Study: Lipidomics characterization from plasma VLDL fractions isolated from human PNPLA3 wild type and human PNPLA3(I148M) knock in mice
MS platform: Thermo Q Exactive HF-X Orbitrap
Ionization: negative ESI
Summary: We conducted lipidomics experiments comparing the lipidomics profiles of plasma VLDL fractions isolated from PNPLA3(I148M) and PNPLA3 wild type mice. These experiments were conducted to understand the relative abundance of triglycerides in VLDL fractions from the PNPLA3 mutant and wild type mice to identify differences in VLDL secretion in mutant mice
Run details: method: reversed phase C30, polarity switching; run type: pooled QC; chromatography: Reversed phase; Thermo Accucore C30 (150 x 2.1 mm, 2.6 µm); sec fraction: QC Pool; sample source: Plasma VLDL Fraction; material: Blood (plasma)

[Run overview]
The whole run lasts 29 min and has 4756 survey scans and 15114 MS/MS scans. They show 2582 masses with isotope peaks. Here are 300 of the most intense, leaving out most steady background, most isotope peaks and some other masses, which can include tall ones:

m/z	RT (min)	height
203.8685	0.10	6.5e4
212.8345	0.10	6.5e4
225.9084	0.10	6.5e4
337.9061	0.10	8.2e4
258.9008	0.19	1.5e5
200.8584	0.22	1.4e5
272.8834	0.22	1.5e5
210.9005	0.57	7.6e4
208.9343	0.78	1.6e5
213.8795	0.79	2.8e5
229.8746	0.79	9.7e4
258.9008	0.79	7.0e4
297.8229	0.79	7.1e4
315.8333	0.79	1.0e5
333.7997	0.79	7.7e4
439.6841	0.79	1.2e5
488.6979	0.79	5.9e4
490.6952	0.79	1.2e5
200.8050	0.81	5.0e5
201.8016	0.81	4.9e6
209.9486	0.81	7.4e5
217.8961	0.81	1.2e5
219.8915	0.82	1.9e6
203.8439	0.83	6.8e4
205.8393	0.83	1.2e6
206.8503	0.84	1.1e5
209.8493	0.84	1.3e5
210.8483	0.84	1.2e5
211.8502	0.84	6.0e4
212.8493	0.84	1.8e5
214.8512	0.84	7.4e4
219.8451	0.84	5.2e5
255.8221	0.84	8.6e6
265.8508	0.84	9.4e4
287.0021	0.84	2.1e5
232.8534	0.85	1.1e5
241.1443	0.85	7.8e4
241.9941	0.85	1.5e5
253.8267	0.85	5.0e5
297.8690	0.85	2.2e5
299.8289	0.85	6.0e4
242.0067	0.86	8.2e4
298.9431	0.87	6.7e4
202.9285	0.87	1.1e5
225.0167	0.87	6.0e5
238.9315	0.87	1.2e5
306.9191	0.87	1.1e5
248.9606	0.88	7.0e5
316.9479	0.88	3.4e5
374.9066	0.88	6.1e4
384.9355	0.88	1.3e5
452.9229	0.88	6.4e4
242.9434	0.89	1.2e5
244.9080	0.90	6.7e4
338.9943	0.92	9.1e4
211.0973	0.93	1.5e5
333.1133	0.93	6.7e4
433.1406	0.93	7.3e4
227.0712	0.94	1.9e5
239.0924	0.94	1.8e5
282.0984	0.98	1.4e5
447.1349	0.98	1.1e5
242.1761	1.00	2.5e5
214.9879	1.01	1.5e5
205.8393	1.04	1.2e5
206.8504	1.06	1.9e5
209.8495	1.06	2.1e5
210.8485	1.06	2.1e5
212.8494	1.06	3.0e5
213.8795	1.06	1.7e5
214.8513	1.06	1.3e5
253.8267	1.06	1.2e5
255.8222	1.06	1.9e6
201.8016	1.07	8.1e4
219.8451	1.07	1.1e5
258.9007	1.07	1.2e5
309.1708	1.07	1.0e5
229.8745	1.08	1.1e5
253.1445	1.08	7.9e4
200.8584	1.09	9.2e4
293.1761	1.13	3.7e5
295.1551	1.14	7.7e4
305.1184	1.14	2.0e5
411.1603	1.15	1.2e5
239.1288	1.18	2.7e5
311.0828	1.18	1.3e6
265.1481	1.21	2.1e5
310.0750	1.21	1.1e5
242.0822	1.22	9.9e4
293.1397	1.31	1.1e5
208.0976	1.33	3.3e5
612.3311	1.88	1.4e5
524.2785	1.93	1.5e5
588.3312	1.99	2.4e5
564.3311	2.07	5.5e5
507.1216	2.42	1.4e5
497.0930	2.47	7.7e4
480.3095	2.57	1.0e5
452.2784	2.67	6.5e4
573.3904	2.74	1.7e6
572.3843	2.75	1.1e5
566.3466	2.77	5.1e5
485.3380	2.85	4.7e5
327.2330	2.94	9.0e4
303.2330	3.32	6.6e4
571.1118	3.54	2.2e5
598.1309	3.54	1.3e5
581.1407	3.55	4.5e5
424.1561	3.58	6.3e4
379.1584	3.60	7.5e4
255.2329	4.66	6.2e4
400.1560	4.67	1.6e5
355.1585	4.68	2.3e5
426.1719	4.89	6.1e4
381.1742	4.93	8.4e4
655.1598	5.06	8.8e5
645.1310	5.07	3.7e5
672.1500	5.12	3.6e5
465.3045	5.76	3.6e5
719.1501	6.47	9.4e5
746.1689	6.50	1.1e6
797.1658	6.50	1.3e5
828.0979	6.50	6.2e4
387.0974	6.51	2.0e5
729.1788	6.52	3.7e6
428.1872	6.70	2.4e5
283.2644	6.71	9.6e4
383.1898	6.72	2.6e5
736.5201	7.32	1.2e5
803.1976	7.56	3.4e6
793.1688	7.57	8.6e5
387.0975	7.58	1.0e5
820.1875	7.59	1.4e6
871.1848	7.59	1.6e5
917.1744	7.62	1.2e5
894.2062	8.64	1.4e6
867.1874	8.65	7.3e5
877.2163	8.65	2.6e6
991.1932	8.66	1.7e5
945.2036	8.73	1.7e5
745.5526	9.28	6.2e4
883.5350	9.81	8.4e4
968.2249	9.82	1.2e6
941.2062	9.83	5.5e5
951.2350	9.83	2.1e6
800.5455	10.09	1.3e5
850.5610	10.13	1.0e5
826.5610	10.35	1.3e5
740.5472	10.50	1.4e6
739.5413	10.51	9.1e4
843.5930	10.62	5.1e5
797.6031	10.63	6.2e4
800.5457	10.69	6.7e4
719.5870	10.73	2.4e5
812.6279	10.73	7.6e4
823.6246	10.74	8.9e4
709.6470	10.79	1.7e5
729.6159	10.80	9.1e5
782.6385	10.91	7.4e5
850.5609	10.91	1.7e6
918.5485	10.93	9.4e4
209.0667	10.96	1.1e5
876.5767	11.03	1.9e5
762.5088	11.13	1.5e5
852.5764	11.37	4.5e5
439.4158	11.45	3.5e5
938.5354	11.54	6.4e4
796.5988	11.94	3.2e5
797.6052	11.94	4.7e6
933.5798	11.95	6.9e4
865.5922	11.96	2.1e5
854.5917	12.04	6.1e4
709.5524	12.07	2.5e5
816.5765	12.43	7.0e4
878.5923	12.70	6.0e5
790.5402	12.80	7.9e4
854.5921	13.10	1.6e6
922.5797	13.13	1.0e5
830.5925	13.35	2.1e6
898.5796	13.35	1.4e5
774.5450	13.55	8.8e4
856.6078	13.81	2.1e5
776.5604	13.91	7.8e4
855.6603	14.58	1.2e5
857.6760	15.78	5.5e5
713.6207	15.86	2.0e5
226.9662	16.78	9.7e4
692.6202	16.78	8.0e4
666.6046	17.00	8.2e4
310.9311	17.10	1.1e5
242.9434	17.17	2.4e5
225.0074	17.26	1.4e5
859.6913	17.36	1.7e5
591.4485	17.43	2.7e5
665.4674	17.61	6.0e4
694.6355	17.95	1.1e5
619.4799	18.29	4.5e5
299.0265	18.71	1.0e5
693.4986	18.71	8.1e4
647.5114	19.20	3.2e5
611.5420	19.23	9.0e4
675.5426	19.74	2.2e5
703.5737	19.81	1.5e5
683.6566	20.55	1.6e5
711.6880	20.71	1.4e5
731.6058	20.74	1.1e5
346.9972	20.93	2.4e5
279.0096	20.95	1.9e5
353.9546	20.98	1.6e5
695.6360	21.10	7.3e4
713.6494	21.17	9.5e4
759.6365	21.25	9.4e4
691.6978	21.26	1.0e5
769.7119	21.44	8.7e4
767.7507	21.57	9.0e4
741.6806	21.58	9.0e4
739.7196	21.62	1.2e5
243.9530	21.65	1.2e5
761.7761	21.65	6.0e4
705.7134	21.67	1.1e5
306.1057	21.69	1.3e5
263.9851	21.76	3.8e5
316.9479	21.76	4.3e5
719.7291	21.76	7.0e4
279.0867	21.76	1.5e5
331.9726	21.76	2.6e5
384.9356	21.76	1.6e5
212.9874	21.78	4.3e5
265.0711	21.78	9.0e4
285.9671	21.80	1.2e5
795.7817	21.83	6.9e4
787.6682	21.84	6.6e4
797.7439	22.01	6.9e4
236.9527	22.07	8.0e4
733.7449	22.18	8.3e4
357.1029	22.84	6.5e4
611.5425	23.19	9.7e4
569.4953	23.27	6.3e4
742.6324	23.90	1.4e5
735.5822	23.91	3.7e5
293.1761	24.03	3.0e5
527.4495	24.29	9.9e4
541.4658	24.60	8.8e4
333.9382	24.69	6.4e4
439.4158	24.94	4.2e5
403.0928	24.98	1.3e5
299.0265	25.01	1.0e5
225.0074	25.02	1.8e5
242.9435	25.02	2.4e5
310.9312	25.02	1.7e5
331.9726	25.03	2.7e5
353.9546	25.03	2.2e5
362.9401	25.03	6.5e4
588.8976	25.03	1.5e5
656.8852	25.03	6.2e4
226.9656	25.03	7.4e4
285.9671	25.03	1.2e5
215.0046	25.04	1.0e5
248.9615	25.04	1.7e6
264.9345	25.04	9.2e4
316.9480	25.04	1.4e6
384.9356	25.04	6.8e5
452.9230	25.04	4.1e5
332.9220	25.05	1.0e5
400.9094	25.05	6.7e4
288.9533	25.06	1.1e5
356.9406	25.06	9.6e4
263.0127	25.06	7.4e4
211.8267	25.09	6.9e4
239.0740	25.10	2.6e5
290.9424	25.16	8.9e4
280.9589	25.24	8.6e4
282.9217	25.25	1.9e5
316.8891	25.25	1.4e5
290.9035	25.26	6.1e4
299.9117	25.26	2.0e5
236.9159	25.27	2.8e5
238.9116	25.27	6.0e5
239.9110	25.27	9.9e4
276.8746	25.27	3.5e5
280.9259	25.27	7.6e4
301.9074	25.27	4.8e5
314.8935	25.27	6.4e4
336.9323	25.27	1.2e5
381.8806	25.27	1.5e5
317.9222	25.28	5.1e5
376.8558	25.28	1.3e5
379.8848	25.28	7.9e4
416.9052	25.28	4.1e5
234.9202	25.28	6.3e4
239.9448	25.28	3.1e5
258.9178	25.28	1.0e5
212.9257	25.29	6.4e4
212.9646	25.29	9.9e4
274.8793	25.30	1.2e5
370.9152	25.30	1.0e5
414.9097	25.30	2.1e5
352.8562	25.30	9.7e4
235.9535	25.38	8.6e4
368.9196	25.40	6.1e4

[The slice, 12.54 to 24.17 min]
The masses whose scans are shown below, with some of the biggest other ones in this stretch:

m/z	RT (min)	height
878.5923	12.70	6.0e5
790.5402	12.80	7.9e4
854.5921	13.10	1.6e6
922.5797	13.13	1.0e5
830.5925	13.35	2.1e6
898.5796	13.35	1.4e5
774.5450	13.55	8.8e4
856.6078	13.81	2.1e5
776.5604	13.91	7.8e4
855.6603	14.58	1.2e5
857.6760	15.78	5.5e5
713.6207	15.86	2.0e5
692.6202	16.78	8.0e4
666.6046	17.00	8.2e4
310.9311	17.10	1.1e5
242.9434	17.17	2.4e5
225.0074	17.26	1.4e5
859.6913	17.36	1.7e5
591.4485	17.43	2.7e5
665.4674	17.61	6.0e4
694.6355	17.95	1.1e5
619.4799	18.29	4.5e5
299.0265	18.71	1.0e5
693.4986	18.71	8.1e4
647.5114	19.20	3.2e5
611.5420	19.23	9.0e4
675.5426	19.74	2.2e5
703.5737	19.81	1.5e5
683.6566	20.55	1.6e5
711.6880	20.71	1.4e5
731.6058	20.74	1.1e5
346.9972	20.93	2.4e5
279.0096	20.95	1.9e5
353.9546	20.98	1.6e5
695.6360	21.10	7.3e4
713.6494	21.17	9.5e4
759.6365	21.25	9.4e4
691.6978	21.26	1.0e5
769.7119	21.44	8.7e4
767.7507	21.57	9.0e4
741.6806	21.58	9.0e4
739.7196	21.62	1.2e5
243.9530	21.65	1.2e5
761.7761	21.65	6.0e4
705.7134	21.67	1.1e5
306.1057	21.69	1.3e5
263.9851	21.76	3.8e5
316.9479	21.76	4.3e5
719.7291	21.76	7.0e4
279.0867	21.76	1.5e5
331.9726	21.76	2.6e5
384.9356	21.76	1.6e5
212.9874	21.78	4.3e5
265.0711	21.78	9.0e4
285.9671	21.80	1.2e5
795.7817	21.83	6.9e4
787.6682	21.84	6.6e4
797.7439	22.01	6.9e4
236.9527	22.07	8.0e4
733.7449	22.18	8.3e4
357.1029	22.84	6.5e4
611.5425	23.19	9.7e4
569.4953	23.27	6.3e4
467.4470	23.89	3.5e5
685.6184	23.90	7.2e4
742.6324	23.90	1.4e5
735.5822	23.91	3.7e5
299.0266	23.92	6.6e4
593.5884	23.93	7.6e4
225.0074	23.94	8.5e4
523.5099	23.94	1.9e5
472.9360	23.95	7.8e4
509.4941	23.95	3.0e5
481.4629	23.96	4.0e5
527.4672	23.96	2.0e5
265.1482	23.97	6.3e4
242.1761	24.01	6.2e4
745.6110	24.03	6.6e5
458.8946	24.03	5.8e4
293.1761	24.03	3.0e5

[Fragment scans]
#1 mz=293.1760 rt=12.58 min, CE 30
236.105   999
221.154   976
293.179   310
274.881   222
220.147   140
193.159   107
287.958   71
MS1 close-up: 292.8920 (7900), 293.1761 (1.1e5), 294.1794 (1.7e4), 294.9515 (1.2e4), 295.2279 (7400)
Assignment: [M-H]- of C17H26O4; a weak lead is CC(C)(C)C1=CC(O)(CCC(=O)O)C=C(C(C)(C)C)C1=O or something close to it. (p = 0.51).
Peak assignments: 236.105 C13H16O4-•; 221.154 C14H21O2-; 220.147 C14H20O2-•; 193.159 C13H21O-
Structure candidates for C17H26O4 [M-H]-, most likely first: CC(C)(C)C1=CC(O)(CCC(=O)O)C=C(C(C)(C)C)C1=O 34%; 2-(3,5-ditert-butyl-4-hydroxyphenoxy)propanoic acid, CC(Oc1cc(C(C)(C)C)c(O)c(C(C)(C)C)c1)C(=O)O 10%; none of these 56%

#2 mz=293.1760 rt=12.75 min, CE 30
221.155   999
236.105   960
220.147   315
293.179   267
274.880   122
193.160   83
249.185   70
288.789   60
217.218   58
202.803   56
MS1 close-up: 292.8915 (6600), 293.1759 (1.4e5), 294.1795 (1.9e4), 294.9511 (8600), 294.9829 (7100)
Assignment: Ion C17H25O4-, likely [M-H]- of C17H26O4; structure open. (p = 0.96).
Peak assignments: 249.185 C16H25O2-; 236.105 C13H16O4-•; 221.155 C14H21O2-; 220.147 C14H20O2-•; 193.160 C13H21O-
Structure candidates for C17H26O4 [M-H]-, most likely first: CC(C)(C)C1=CC(O)(CCC(=O)O)C=C(C(C)(C)C)C1=O 18%; CCOC(=O)C1=CC(O)(C(C)(C)C)C(=O)C(C(C)(C)C)=C1 4%; (3,5-ditert-butyl-4-hydroxyphenyl) 3-hydroxypropanoate, CC(C)(C)c1cc(OC(=O)CCO)cc(C(C)(C)C)c1O 4%; none of these 74%

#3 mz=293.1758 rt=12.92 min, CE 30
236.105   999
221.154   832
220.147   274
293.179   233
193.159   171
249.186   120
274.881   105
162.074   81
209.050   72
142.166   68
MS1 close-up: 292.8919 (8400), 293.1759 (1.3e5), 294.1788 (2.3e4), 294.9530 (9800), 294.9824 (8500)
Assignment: The ion is C17H25O4-. (p = 1.00).
Peak assignments: 249.186 C16H25O2-; 236.105 C13H16O4-•; 221.154 C14H21O2-; 220.147 C14H20O2-•; 193.159 C13H21O-

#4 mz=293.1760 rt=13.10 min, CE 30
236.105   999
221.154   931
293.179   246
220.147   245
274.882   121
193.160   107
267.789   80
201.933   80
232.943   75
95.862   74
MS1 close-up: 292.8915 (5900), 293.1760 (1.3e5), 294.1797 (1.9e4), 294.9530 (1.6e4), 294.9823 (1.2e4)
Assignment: The ion is C17H25O4-. (p = 1.00).
Peak assignments: 293.179 C17H25O4- (precursor); 236.105 C13H16O4-•; 221.154 C14H21O2-; 220.147 C14H20O2-•; 193.160 C13H21O-

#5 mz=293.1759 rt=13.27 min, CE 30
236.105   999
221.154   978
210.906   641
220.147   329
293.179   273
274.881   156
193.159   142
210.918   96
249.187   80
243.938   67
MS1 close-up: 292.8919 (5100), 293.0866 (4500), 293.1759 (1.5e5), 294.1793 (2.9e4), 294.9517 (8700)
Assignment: Ion C17H25O4-, likely [M-H]- of C17H26O4; structure open. (p = 0.93).
Peak assignments: 249.187 C16H25O2-; 236.105 C13H16O4-•; 221.154 C14H21O2-; 220.147 C14H20O2-•; 193.159 C13H21O-
Structure candidates for C17H26O4 [M-H]-, most likely first: CC(C)(C)C1=CC(O)(CCC(=O)O)C=C(C(C)(C)C)C1=O 32%; 2-(3,5-ditert-butyl-4-hydroxyphenoxy)propanoic acid, CC(Oc1cc(C(C)(C)C)c(O)c(C(C)(C)C)c1)C(=O)O 10%; none of these 58%

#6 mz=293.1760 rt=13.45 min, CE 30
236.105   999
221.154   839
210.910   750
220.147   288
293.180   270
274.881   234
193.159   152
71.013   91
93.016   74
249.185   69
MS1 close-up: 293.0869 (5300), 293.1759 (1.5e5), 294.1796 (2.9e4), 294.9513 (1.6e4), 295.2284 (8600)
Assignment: Ion C17H25O4-, likely [M-H]- of C17H26O4; structure open. (p = 0.76). Likely class: Prenol lipids. This scan alone may not settle the call.
Peak assignments: 249.185 C16H25O2-; 236.105 C13H16O4-•; 221.154 C14H21O2-; 220.147 C14H20O2-•; 193.159 C13H21O-

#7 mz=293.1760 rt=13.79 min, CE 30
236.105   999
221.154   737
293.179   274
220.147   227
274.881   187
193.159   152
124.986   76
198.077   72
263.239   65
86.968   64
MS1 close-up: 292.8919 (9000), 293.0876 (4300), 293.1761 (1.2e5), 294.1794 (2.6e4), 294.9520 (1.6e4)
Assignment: [M-H]- of C17H26O4; a weak lead is CC(C)(C)C1=CC(O)(CCC(=O)O)C=C(C(C)(C)C)C1=O or something close to it. (p = 0.50).
Peak assignments: 236.105 C13H16O4-•; 221.154 C14H21O2-; 220.147 C14H20O2-•; 193.159 C13H21O-
Structure candidates for C17H26O4 [M-H]-, most likely first: CC(C)(C)C1=CC(O)(CCC(=O)O)C=C(C(C)(C)C)C1=O 33%; 2-(3,5-ditert-butyl-4-hydroxyphenoxy)propanoic acid, CC(Oc1cc(C(C)(C)C)c(O)c(C(C)(C)C)c1)C(=O)O 10%; none of these 57%

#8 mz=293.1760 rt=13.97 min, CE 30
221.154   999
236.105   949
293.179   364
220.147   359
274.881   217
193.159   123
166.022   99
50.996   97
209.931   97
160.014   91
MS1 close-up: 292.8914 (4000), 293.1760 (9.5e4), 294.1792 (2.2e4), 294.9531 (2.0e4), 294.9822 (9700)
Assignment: [M-H]- of C17H26O4; a weak lead is CC(C)(C)C1=CC(O)(CCC(=O)O)C=C(C(C)(C)C)C1=O or something close to it. (p = 0.50).
Peak assignments: 236.105 C13H16O4-•; 221.154 C14H21O2-; 220.147 C14H20O2-•; 193.159 C13H21O-
Structure candidates for C17H26O4 [M-H]-, most likely first: CC(C)(C)C1=CC(O)(CCC(=O)O)C=C(C(C)(C)C)C1=O 33%; 2-(3,5-ditert-butyl-4-hydroxyphenoxy)propanoic acid, CC(Oc1cc(C(C)(C)C)c(O)c(C(C)(C)C)c1)C(=O)O 10%; none of these 57%

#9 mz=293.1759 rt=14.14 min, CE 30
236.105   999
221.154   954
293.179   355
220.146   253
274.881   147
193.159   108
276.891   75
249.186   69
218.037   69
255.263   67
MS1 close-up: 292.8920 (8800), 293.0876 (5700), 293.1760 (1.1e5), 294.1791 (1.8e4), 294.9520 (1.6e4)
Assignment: The ion is C17H25O4-. (p = 1.00).
Peak assignments: 249.186 C16H25O2-; 236.105 C13H16O4-•; 221.154 C14H21O2-; 220.146 C14H20O2-•; 193.159 C13H21O-

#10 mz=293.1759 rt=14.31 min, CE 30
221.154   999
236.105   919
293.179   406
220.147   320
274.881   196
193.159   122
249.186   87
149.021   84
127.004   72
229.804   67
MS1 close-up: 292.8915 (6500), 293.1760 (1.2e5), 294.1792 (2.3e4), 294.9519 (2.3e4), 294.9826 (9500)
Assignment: [M-H]- of C17H26O4; a weak lead is CC(C)(C)C1=CC(O)(CCC(=O)O)C=C(C(C)(C)C)C1=O or something close to it. (p = 0.50).
Peak assignments: 293.179 C17H25O4- (precursor); 249.186 C16H25O2-; 236.105 C13H16O4-•; 221.154 C14H21O2-; 220.147 C14H20O2-•; 193.159 C13H21O-; 127.004 C5H3O4-
Structure candidates for C17H26O4 [M-H]-, most likely first: CC(C)(C)C1=CC(O)(CCC(=O)O)C=C(C(C)(C)C)C1=O 33%; 2-(3,5-ditert-butyl-4-hydroxyphenoxy)propanoic acid, CC(Oc1cc(C(C)(C)C)c(O)c(C(C)(C)C)c1)C(=O)O 10%; none of these 57%

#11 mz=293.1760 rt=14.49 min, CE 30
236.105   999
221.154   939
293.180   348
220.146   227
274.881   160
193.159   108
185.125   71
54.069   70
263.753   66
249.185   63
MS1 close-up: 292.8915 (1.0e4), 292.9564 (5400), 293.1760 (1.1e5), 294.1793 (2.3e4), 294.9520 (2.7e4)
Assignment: The ion is C17H25O4-. (p = 1.00).
Peak assignments: 249.185 C16H25O2-; 236.105 C13H16O4-•; 221.154 C14H21O2-; 220.146 C14H20O2-•; 193.159 C13H21O-

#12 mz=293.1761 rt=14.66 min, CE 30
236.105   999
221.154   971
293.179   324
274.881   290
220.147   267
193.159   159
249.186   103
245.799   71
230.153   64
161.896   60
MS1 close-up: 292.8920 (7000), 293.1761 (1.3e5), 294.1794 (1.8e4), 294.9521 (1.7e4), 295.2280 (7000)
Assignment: [M-H]- of C17H26O4; a weak lead is CC(C)(C)C1=CC(O)(CCC(=O)O)C=C(C(C)(C)C)C1=O or something close to it. (p = 0.51).
Peak assignments: 249.186 C16H25O2-; 236.105 C13H16O4-•; 221.154 C14H21O2-; 220.147 C14H20O2-•; 193.159 C13H21O-
Structure candidates for C17H26O4 [M-H]-, most likely first: CC(C)(C)C1=CC(O)(CCC(=O)O)C=C(C(C)(C)C)C1=O 33%; 2-(3,5-ditert-butyl-4-hydroxyphenoxy)propanoic acid, CC(Oc1cc(C(C)(C)C)c(O)c(C(C)(C)C)c1)C(=O)O 10%; none of these 57%

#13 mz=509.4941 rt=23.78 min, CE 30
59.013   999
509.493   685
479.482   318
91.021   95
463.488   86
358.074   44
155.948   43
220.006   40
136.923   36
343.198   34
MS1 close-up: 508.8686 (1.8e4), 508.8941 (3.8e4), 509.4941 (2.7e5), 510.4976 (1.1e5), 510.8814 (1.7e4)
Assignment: Best ion formula, uncertain: C33H65O3-.

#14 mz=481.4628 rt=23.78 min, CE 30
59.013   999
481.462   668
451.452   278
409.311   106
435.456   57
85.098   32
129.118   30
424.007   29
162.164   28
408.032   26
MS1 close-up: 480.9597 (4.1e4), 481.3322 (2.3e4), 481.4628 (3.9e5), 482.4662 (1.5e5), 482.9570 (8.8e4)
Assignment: The ion is C31H61O3-.

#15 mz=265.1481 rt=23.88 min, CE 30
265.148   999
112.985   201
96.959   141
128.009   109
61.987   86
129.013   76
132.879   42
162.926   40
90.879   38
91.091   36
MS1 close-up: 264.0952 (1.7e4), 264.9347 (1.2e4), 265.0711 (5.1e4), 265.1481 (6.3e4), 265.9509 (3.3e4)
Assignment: The ion is C12H25O4S-. The spectrum may be mixed.

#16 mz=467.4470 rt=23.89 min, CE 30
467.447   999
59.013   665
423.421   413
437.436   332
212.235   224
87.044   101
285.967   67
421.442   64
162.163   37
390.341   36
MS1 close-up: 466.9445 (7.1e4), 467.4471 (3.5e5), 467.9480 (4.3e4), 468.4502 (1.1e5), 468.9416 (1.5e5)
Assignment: The ion is C30H59O3-.

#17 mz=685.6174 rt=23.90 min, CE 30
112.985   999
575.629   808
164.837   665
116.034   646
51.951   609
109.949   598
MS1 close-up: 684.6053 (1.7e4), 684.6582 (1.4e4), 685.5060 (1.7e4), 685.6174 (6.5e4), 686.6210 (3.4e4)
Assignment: Likely inorganic or metal-containing ion. (p = 0.65)

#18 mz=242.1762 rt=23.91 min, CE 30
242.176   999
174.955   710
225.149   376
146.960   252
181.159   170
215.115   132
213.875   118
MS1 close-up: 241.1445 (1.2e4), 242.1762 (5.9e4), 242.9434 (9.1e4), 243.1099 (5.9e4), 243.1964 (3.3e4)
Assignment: Best ion formula, uncertain: C13H24NO3-. This spectrum alone may not be enough to confirm it.

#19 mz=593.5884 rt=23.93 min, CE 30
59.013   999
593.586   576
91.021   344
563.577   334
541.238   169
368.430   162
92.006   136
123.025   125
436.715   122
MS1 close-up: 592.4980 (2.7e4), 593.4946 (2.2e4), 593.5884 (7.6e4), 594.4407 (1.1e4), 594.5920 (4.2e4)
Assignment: Best ion formula, uncertain: C39H77O3-.

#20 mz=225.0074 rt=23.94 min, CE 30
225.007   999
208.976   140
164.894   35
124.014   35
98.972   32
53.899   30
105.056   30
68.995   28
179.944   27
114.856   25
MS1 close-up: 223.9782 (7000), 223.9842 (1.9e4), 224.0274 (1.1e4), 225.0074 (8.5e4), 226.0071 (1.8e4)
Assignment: Likely inorganic or metal-containing ion. (p = 0.65)

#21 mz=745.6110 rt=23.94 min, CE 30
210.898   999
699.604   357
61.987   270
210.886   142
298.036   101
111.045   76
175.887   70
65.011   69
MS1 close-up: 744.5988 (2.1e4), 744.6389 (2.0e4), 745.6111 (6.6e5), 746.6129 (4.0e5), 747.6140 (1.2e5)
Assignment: Neutral losses: CH2O2 to 699.604. Formula: undetermined. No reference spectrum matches.

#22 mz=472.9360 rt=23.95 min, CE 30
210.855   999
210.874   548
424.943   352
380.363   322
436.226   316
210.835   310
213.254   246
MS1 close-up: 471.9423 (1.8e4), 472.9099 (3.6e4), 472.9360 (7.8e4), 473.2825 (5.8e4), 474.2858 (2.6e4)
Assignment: Likely inorganic or metal-containing ion. (p = 0.65) The spectrum may be mixed.

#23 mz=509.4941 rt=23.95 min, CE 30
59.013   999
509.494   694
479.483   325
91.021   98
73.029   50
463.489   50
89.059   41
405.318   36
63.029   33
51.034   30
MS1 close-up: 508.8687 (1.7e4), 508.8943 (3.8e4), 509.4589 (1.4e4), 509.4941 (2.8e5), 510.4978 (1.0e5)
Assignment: Best ion formula, uncertain: C33H65O3-. (p = 0.79).
Peak assignments: 509.494 C33H65O3- (precursor); 479.483 C32H63O2-; 463.489 C32H63O-; 73.029 C3H5O2-; 59.013 C2H3O2-

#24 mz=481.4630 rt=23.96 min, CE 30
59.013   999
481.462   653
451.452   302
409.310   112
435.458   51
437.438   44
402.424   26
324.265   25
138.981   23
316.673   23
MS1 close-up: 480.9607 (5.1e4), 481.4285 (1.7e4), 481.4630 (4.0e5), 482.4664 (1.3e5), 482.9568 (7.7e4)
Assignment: The ion is C31H61O3-.

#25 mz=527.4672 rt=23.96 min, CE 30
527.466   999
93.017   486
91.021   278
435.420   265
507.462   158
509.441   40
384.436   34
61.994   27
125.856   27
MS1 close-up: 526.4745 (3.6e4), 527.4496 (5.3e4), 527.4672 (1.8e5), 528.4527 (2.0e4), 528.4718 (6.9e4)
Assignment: Best ion formula, uncertain: C32H63O5-. This ion alone may not settle the call.

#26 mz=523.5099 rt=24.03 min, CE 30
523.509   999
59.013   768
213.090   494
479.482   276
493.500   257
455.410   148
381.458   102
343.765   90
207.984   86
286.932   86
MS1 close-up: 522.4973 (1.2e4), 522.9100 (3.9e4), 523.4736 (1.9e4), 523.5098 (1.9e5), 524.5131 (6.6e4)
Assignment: Best ion formula, uncertain: C34H67O3-.

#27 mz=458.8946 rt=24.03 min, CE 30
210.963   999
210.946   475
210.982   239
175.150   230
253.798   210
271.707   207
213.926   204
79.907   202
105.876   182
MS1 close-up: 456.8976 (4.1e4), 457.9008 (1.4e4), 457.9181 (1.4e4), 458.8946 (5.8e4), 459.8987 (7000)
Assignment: Likely inorganic or metal-containing ion. (p = 0.65)

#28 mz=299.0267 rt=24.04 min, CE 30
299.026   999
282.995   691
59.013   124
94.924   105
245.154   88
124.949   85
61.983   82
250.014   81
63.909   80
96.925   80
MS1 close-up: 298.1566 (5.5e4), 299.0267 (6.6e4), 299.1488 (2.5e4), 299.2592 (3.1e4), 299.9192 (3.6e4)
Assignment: Candidate ion formulas, none certain: C9H7N4O8-, score 0.11. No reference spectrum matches. The spectrum may be mixed.

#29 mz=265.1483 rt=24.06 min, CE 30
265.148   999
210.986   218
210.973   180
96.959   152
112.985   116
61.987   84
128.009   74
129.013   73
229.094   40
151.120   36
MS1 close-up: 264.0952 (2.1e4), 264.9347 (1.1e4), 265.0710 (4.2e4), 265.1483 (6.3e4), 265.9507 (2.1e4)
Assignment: The ion is C12H25O4S-. This scan alone may not settle the call.

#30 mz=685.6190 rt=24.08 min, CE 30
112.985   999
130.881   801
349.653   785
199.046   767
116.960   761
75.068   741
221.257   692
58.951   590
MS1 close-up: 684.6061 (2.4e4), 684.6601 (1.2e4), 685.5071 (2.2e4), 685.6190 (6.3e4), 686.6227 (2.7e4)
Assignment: Likely inorganic or metal-containing ion. (p = 0.65)

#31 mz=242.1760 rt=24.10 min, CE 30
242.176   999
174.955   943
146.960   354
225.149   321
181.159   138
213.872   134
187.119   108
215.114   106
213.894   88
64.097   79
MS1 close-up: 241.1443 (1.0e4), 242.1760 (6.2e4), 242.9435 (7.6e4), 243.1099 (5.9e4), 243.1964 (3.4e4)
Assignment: Best ion formula, uncertain: C13H24NO3-. This spectrum alone may not be enough to confirm it. Much of the strong signal is not assigned to this ion.

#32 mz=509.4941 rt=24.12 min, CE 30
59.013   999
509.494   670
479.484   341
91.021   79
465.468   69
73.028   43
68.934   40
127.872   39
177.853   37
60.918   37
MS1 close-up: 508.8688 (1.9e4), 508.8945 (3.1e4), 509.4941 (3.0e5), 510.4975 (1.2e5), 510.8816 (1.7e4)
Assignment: Best ion formula, uncertain: C33H65O3-.

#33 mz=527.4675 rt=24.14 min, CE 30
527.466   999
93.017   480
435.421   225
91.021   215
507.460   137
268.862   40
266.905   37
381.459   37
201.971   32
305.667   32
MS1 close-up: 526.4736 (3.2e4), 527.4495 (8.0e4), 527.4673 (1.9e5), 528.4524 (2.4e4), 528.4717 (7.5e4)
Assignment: Best ion formula, uncertain: C32H63O5-. This ion alone may not settle the call.

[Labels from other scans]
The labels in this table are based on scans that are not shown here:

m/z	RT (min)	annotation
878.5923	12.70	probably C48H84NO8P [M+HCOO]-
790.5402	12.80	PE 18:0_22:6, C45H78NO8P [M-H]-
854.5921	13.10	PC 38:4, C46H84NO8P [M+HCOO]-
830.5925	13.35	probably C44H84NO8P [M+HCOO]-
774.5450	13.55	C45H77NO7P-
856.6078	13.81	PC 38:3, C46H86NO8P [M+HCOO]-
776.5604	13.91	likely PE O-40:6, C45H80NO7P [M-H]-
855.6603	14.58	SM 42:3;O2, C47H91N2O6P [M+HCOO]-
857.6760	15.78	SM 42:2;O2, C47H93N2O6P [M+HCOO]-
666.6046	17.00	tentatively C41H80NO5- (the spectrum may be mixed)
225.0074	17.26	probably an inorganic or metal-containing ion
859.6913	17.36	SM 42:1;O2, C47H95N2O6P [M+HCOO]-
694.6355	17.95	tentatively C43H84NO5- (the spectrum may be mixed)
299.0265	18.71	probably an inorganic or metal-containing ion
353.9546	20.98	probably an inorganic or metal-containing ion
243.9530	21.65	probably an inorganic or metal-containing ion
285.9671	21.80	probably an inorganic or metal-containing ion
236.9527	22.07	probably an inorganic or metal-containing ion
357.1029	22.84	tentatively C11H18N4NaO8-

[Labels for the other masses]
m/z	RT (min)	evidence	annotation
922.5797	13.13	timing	probably [M+HCOO+HCOONa]- of the molecule that gives 854.5921 (PC 38:4)
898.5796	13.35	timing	probably [M+HCOO+HCOONa]- of the molecule that gives 830.5925 (C44H84NO8P)
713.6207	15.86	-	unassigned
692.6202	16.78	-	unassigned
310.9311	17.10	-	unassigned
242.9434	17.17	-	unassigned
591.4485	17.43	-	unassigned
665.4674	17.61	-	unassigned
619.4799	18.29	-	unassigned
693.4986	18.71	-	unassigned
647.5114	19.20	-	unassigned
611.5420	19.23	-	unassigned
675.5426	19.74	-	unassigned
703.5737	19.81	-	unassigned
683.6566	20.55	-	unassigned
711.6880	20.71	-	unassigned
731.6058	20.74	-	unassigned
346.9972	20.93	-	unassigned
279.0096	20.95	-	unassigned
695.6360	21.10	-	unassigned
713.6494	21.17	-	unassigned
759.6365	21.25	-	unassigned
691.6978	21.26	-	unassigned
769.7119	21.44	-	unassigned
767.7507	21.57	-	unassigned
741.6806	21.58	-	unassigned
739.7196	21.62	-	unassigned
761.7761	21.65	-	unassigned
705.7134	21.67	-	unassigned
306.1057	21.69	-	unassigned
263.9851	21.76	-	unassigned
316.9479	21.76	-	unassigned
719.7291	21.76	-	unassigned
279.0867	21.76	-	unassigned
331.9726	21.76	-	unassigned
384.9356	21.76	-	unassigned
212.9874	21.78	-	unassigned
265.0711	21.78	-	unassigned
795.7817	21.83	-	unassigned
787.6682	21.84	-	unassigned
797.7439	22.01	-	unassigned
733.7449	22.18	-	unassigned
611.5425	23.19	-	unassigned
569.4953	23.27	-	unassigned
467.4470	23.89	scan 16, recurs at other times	probably C30H59O3- (perhaps background, or a peak's tail)
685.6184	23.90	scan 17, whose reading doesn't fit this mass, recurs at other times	unassigned (perhaps background, or a peak's tail)
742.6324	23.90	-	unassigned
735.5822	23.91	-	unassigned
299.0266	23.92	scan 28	unassigned
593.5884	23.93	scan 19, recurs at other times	tentatively C39H77O3- (perhaps background, or a peak's tail)
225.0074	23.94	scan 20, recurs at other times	probably an inorganic or metal-containing ion (perhaps background, or a peak's tail)
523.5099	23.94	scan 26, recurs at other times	tentatively C34H67O3- (perhaps background, or a peak's tail)
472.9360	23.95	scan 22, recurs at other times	probably an inorganic or metal-containing ion (perhaps background, or a peak's tail)
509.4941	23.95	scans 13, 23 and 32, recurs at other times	tentatively C33H65O3- (perhaps background, or a peak's tail)
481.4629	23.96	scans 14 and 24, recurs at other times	probably C31H61O3- (perhaps background, or a peak's tail)
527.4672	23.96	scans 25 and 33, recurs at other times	tentatively C32H63O5- (perhaps background, or a peak's tail)
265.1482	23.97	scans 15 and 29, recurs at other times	probably C12H25O4S- (the spectrum may be mixed) (perhaps background, or a peak's tail)
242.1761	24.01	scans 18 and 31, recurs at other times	tentatively C13H24NO3- (perhaps background, or a peak's tail)
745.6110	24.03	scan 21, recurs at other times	unassigned (perhaps background, or a peak's tail)
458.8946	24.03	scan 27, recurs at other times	probably an inorganic or metal-containing ion (perhaps background, or a peak's tail)
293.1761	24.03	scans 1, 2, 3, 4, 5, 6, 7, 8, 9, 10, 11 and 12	tentatively CC(C)(C)C1=CC(O)(CCC(=O)O)C=C(C(C)(C)C)C1=O or an isomer, C17H26O4 [M-H]-, usually a lab contaminant

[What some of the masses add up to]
- At 13.10 min, 2 masses probably come from one molecule, PC 38:4 (C46H84NO8P): 854.5921 [M+HCOO]- and 922.5797 [M+HCOO+HCOONa]-.
- At 13.35 min, 2 masses probably come from one molecule, C44H84NO8P: 830.5925 [M+HCOO]- and 898.5796 [M+HCOO+HCOONa]-.